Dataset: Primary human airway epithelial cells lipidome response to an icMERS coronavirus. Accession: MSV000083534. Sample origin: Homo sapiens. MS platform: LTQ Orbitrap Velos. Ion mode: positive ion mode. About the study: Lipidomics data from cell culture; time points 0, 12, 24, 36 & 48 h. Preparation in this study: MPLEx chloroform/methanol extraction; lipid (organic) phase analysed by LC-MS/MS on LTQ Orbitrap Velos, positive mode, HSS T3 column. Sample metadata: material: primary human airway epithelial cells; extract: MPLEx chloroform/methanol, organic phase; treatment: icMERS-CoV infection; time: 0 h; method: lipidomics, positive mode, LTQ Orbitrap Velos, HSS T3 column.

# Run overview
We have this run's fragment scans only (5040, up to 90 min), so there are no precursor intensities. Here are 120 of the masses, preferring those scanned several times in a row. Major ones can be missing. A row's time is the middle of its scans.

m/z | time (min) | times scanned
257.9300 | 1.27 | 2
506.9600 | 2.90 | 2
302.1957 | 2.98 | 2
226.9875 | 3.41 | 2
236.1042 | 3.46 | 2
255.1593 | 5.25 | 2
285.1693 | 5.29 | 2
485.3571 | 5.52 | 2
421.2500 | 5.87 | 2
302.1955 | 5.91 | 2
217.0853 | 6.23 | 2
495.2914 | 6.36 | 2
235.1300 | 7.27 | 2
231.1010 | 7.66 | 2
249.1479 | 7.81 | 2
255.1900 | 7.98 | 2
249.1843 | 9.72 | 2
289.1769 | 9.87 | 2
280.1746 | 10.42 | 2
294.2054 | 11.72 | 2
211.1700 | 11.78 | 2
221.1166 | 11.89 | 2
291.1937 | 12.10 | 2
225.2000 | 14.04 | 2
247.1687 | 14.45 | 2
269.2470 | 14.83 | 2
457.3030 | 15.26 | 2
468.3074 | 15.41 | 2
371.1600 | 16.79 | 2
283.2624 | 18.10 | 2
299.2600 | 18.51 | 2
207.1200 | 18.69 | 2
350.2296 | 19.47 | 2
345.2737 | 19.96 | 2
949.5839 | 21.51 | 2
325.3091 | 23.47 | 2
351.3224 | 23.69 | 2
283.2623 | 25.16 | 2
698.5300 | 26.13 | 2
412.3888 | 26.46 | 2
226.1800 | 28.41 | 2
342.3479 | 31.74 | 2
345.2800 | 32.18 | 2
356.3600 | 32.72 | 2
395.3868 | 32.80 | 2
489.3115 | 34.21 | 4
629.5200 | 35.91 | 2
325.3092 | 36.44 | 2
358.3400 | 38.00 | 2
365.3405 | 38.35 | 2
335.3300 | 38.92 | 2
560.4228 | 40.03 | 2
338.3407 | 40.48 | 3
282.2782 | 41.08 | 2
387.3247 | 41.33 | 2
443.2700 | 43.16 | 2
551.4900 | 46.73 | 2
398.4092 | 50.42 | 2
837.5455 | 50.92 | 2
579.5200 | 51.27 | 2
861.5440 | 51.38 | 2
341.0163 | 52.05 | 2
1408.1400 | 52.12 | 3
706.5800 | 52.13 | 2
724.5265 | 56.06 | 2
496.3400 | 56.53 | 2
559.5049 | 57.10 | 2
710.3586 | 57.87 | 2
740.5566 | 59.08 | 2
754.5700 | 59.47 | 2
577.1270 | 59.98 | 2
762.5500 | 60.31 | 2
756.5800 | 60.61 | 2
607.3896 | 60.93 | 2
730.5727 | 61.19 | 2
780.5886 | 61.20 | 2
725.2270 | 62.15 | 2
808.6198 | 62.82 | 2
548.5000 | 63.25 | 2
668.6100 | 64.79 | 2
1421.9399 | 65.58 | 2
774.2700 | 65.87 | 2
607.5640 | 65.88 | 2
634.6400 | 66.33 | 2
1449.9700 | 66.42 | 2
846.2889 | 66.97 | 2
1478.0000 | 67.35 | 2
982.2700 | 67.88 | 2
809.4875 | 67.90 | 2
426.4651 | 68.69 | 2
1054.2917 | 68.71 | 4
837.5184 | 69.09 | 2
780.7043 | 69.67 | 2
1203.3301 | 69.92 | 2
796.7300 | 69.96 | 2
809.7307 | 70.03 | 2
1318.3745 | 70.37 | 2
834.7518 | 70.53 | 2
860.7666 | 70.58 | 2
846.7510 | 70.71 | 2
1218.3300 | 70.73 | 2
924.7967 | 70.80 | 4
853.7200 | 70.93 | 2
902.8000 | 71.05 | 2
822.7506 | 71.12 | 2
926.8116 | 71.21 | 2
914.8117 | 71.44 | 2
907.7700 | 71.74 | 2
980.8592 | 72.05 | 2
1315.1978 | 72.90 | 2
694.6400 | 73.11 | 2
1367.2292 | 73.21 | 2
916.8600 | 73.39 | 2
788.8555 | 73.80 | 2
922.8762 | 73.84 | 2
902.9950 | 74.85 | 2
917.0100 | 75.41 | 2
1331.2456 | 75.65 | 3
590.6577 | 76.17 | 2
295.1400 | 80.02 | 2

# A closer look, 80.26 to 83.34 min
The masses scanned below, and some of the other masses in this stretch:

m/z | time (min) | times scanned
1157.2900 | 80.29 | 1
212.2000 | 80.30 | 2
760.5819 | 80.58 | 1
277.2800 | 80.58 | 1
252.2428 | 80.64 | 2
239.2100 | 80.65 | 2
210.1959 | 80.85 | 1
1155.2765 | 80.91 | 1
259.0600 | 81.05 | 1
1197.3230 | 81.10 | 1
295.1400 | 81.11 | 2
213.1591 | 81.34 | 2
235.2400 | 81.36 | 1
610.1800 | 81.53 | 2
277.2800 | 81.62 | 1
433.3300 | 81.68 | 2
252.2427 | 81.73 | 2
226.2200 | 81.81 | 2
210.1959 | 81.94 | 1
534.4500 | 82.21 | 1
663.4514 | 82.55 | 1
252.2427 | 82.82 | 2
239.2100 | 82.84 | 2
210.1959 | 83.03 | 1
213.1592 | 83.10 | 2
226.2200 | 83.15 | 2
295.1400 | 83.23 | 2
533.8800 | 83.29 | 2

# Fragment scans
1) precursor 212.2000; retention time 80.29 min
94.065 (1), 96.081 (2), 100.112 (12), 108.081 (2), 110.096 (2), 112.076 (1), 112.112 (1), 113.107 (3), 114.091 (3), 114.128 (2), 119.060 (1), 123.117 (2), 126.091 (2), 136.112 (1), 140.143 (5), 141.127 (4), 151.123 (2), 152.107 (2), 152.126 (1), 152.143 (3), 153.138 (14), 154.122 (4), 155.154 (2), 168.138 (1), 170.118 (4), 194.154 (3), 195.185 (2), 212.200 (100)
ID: Best ion formula, uncertain: C13H26NO+. (p = 0.56).
Peak assignments:
94.065: C6H8N+
96.081: C6H10N+
100.112: C6H14N+
108.081: C7H10N+
110.096: C7H12N+
112.076: C6H10NO+
112.112: C7H14N+
114.091: C6H12NO+ (loss of C7H14)
114.128: C7H16N+ (loss of C6H10O)
123.117: C9H15+ (loss of C4H11NO)
126.091: C7H12NO+ (loss of C6H14)
140.143: C9H18N+ (loss of C4H8O)
141.127: C9H17O+ (loss of C4H9N)
152.143: C10H18N+ (loss of C3H8O)
154.122: C9H16NO+ (loss of C4H10)
168.138: C10H18NO+ (loss of C3H8)
212.200: C13H26NO+ (precursor)

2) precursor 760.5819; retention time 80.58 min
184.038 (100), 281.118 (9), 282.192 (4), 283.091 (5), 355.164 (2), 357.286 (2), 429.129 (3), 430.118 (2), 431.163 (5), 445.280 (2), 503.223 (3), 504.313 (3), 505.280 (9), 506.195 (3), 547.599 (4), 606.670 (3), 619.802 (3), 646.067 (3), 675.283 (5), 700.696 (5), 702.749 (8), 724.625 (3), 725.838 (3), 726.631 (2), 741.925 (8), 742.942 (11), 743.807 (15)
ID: The ion is C42H83NO8P+. (p = 0.98). Class: Glycerophospholipids.
Peak assignments:
184.038: C11H6NO2+

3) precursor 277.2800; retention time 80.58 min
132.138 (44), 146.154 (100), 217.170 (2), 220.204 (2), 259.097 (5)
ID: No confident formula. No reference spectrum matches.

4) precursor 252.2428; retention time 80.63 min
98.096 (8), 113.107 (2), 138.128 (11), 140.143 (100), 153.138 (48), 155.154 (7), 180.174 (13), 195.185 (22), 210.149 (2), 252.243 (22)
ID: C15H30N3+; most likely C15H29N3 as [M+H]+. No structure assigned. (p = 0.98).
Peak assignments:
98.096: C6H12N+
138.128: C9H16N+
140.143: C9H18N+
153.138: C9H17N2+ (loss of C6H13N)
155.154: C9H19N2+ (loss of C6H11N)
180.174: C12H22N+ (loss of C3H8N2)
195.185: C12H23N2+ (loss of C3H7N)
252.243: C15H30N3+ (precursor)

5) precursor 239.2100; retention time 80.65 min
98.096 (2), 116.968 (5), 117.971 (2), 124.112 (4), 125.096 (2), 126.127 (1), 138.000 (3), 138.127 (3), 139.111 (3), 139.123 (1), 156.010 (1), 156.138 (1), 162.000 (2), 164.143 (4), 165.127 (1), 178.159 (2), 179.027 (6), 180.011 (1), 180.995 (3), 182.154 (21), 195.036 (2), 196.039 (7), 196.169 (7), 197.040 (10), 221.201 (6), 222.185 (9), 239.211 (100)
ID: The ion is C14H27N2O+. (p = 0.95).
Peak assignments:
98.096: C6H12N+
124.112: C8H14N+
125.096: C8H13O+
126.127: C8H16N+
138.127: C9H16N+
139.111: C9H15O+
139.123: C8H15N2+
164.143: C11H18N+ (loss of C3H9NO)
178.159: C12H20N+ (loss of C2H7NO)
182.154: C11H20NO+ (loss of C3H7N)
196.169: C12H22NO+ (loss of C2H5N)
221.201: C14H25N2+ (loss of H2O)
222.185: C14H24NO+ (loss of NH3)
239.211: C14H27N2O+ (precursor)

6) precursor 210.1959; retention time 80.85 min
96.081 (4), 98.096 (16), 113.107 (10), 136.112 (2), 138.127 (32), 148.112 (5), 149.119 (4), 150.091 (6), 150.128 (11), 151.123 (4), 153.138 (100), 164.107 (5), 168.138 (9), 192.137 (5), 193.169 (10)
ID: C12H24N3+; most likely C12H23N3 as [M+H]+. No structure assigned. (p = 0.85).
Peak assignments:
96.081: C6H10N+
98.096: C6H12N+
113.107: C6H13N2+ (loss of C6H11N)
138.127: C9H16N+ (loss of C3H8N2)
150.128: C10H16N+ (loss of C2H8N2)
153.138: C9H17N2+ (loss of C3H7N)
193.169: C12H21N2+ (loss of NH3)

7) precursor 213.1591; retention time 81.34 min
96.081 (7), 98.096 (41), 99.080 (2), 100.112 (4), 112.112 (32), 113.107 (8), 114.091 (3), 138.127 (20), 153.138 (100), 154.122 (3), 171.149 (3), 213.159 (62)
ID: The ion is C11H21N2O2+. (p = 0.99).
Peak assignments:
96.081: C6H10N+
98.096: C6H12N+
112.112: C7H14N+
113.107: C6H13N2+
138.127: C9H16N+ (loss of C2H5NO2)
153.138: C9H17N2+ (loss of C2H4O2)
213.159: C11H21N2O2+ (precursor)

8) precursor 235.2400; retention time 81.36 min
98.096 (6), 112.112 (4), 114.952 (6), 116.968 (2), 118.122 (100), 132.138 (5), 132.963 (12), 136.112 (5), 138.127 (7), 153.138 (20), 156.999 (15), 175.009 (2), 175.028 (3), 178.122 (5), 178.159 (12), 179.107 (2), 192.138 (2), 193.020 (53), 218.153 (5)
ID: Possibly a dimer of the ion at 118.122. No confident formula. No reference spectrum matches.

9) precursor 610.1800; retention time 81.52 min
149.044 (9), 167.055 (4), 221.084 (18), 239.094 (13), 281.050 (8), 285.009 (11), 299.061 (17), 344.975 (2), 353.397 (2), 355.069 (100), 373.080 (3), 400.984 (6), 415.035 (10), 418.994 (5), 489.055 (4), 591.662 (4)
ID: Reads as siloxane background ion. (p = 0.95)

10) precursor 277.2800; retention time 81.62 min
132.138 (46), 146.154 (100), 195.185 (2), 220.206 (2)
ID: No confident formula. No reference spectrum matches.

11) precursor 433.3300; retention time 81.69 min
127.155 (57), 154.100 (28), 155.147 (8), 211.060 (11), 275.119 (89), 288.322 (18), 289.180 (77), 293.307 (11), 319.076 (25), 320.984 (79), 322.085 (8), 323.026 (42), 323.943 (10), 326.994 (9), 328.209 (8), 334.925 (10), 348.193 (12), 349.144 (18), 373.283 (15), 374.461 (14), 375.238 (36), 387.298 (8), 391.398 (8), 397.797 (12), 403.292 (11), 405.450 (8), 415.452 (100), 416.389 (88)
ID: Best ion formula, uncertain: C27H45O4+. Some main peaks are unassigned, so the spectrum may be mixed.

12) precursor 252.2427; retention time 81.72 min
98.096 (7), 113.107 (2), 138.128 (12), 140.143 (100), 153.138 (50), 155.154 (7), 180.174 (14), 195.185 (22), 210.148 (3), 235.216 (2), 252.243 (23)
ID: C15H30N3+; most likely C15H29N3 as [M+H]+. No structure assigned. (p = 0.98).
Peak assignments:
98.096: C6H12N+
138.128: C9H16N+
140.143: C9H18N+
153.138: C9H17N2+ (loss of C6H13N)
155.154: C9H19N2+ (loss of C6H11N)
180.174: C12H22N+ (loss of C3H8N2)
195.185: C12H23N2+ (loss of C3H7N)
252.243: C15H30N3+ (precursor)

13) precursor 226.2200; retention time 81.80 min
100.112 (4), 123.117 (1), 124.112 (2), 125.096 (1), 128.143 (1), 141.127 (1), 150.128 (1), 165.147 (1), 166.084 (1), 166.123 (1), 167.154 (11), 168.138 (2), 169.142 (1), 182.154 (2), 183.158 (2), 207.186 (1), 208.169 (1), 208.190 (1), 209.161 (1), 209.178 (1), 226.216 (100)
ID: No confident formula. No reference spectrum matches.

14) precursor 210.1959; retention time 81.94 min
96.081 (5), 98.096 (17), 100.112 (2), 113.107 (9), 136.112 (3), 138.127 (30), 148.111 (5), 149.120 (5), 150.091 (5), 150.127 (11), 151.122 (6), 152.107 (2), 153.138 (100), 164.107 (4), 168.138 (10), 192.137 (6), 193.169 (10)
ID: C12H24N3+; most likely C12H23N3 as [M+H]+. No structure assigned. (p = 0.85).
Peak assignments:
96.081: C6H10N+
98.096: C6H12N+
113.107: C6H13N2+ (loss of C6H11N)
138.127: C9H16N+ (loss of C3H8N2)
150.127: C10H16N+ (loss of C2H8N2)
151.122: C9H15N2+ (loss of C3H9N)
153.138: C9H17N2+ (loss of C3H7N)
193.169: C12H21N2+ (loss of NH3)

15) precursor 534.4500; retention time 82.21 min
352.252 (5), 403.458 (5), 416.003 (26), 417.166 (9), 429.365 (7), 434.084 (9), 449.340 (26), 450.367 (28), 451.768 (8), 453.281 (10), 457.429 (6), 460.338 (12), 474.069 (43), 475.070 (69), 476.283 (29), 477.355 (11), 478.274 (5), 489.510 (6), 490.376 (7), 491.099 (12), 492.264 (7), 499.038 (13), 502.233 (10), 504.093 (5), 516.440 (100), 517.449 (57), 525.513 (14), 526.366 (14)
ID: Best ion formula, uncertain: C33H60NO4+.

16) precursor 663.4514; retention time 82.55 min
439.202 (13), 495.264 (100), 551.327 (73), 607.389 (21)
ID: Likely Tris(2,4-di-tert-butylphenyl)phosphate, CC(C)(C)c1ccc(OP(=O)(Oc2ccc(C(C)(C)C)cc2C(C)(C)C)Oc2ccc(C(C)(C)C)cc2C(C)(C)C)c(C(C)(C)C)c1 (C42H63O4P, [M+H]+). (p = 0.80). Class: Organic phosphoric acids and derivatives.
Possible structures for C42H63O4P [M+H]+ (probability):
0.80 Tris(2,4-di-tert-butylphenyl)phosphate, CC(C)(C)c1ccc(OP(=O)(Oc2ccc(C(C)(C)C)cc2C(C)(C)C)Oc2ccc(C(C)(C)C)cc2C(C)(C)C)c(C(C)(C)C)c1
0.04 tris(3,5-ditert-butylphenyl) phosphate, CC(C)(C)c1cc(OP(=O)(Oc2cc(C(C)(C)C)cc(C(C)(C)C)c2)Oc2cc(C(C)(C)C)cc(C(C)(C)C)c2)cc(C(C)(C)C)c1
0.16 none of these
Peak assignments:
439.202: C26H32O4P+
495.264: C30H40O4P+
551.327: C34H48O4P+
607.389: C38H56O4P+ (loss of C4H8)

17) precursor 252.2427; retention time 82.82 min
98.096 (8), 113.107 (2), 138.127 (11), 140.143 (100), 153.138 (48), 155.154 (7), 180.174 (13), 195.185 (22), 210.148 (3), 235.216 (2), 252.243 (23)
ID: C15H30N3+; most likely C15H29N3 as [M+H]+. No structure assigned. (p = 0.98).
Peak assignments:
98.096: C6H12N+
138.127: C9H16N+
140.143: C9H18N+
153.138: C9H17N2+ (loss of C6H13N)
155.154: C9H19N2+ (loss of C6H11N)
180.174: C12H22N+ (loss of C3H8N2)
195.185: C12H23N2+ (loss of C3H7N)
252.243: C15H30N3+ (precursor)

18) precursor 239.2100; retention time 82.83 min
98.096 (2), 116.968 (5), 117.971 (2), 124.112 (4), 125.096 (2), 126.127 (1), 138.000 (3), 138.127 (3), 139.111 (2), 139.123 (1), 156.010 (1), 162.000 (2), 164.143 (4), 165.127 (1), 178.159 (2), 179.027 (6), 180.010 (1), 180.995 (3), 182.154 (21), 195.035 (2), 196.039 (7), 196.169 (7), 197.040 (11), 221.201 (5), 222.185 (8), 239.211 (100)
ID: The ion is C14H27N2O+. (p = 0.95).
Peak assignments:
98.096: C6H12N+
124.112: C8H14N+
125.096: C8H13O+
126.127: C8H16N+
138.127: C9H16N+
139.111: C9H15O+
164.143: C11H18N+ (loss of C3H9NO)
178.159: C12H20N+ (loss of C2H7NO)
182.154: C11H20NO+ (loss of C3H7N)
196.169: C12H22NO+ (loss of C2H5N)
221.201: C14H25N2+ (loss of H2O)
222.185: C14H24NO+ (loss of NH3)
239.211: C14H27N2O+ (precursor)

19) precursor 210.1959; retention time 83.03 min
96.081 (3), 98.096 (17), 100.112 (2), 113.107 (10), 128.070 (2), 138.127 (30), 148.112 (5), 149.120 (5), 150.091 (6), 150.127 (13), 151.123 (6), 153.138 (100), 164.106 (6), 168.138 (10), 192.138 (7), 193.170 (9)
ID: C12H24N3+; most likely C12H23N3 as [M+H]+. No structure assigned. (p = 0.85).
Peak assignments:
98.096: C6H12N+
113.107: C6H13N2+ (loss of C6H11N)
138.127: C9H16N+ (loss of C3H8N2)
150.127: C10H16N+ (loss of C2H8N2)
151.123: C9H15N2+ (loss of C3H9N)
153.138: C9H17N2+ (loss of C3H7N)
193.170: C12H21N2+ (loss of NH3)

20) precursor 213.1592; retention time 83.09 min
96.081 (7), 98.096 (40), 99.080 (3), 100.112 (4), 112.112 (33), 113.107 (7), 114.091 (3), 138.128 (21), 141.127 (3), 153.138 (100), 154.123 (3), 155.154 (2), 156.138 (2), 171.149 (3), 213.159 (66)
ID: The ion is C11H21N2O2+. (p = 0.99).
Peak assignments:
96.081: C6H10N+
98.096: C6H12N+
100.112: C6H14N+
112.112: C7H14N+
113.107: C6H13N2+
138.128: C9H16N+ (loss of C2H5NO2)
153.138: C9H17N2+ (loss of C2H4O2)
213.159: C11H21N2O2+ (precursor)

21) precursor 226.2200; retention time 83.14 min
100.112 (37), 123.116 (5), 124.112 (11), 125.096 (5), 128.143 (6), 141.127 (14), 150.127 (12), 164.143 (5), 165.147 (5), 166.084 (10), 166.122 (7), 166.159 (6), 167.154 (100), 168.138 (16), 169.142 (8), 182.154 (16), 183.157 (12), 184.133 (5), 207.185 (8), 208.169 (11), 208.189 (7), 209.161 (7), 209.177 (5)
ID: No confident formula. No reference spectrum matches.

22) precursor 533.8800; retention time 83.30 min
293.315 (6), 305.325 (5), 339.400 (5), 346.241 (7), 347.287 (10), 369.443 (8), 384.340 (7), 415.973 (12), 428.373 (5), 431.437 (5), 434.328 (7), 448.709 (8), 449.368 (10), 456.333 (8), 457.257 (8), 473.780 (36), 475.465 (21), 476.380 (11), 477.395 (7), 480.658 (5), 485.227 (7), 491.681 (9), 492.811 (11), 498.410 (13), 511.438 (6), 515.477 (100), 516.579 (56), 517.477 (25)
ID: Reads as inorganic or metal-containing ion. A better scan would help confirm this. (p = 0.78)

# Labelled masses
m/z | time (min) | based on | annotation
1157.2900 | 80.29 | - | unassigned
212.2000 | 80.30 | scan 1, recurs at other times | tentatively C13H26NO+ (perhaps background, or a peak's tail)
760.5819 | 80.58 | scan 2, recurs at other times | C42H83NO8P+ (perhaps background, or a peak's tail)
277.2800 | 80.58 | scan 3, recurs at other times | unassigned (perhaps background, or a peak's tail)
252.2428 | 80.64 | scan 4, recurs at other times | probably C15H29N3 [M+H]+ (perhaps background, or a peak's tail)
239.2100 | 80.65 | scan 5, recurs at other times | C14H27N2O+ (perhaps background, or a peak's tail)
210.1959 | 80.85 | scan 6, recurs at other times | probably C12H23N3 [M+H]+ (perhaps background, or a peak's tail)
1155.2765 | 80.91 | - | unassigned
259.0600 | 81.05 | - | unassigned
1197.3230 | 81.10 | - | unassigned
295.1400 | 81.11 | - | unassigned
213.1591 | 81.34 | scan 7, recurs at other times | C11H21N2O2+ (perhaps background, or a peak's tail)
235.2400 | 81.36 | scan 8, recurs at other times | unassigned (perhaps background, or a peak's tail)
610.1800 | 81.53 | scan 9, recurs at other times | probably a siloxane background ion (perhaps background, or a peak's tail)
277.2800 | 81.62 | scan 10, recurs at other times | unassigned (perhaps background, or a peak's tail)
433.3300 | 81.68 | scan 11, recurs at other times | tentatively C27H45O4+ (the spectrum may be mixed) (perhaps background, or a peak's tail)
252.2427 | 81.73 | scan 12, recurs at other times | probably C15H29N3 [M+H]+ (perhaps background, or a peak's tail)
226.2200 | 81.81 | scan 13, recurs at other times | unassigned (perhaps background, or a peak's tail)
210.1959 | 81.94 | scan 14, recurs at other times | probably C12H23N3 [M+H]+ (perhaps background, or a peak's tail)
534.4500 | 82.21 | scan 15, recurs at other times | tentatively C33H60NO4+ (perhaps background, or a peak's tail)
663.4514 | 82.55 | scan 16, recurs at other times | likely Tris(2,4-di-tert-butylphenyl)phosphate, C42H63O4P [M+H]+, usually a lab contaminant (perhaps background, or a peak's tail)
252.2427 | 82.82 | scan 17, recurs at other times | probably C15H29N3 [M+H]+ (perhaps background, or a peak's tail)
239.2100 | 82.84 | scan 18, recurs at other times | C14H27N2O+ (perhaps background, or a peak's tail)
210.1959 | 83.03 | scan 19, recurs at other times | probably C12H23N3 [M+H]+ (perhaps background, or a peak's tail)
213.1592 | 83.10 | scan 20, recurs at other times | C11H21N2O2+ (perhaps background, or a peak's tail)
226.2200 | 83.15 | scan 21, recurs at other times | unassigned (perhaps background, or a peak's tail)
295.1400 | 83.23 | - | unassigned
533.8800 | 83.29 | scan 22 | probably an inorganic or metal-containing ion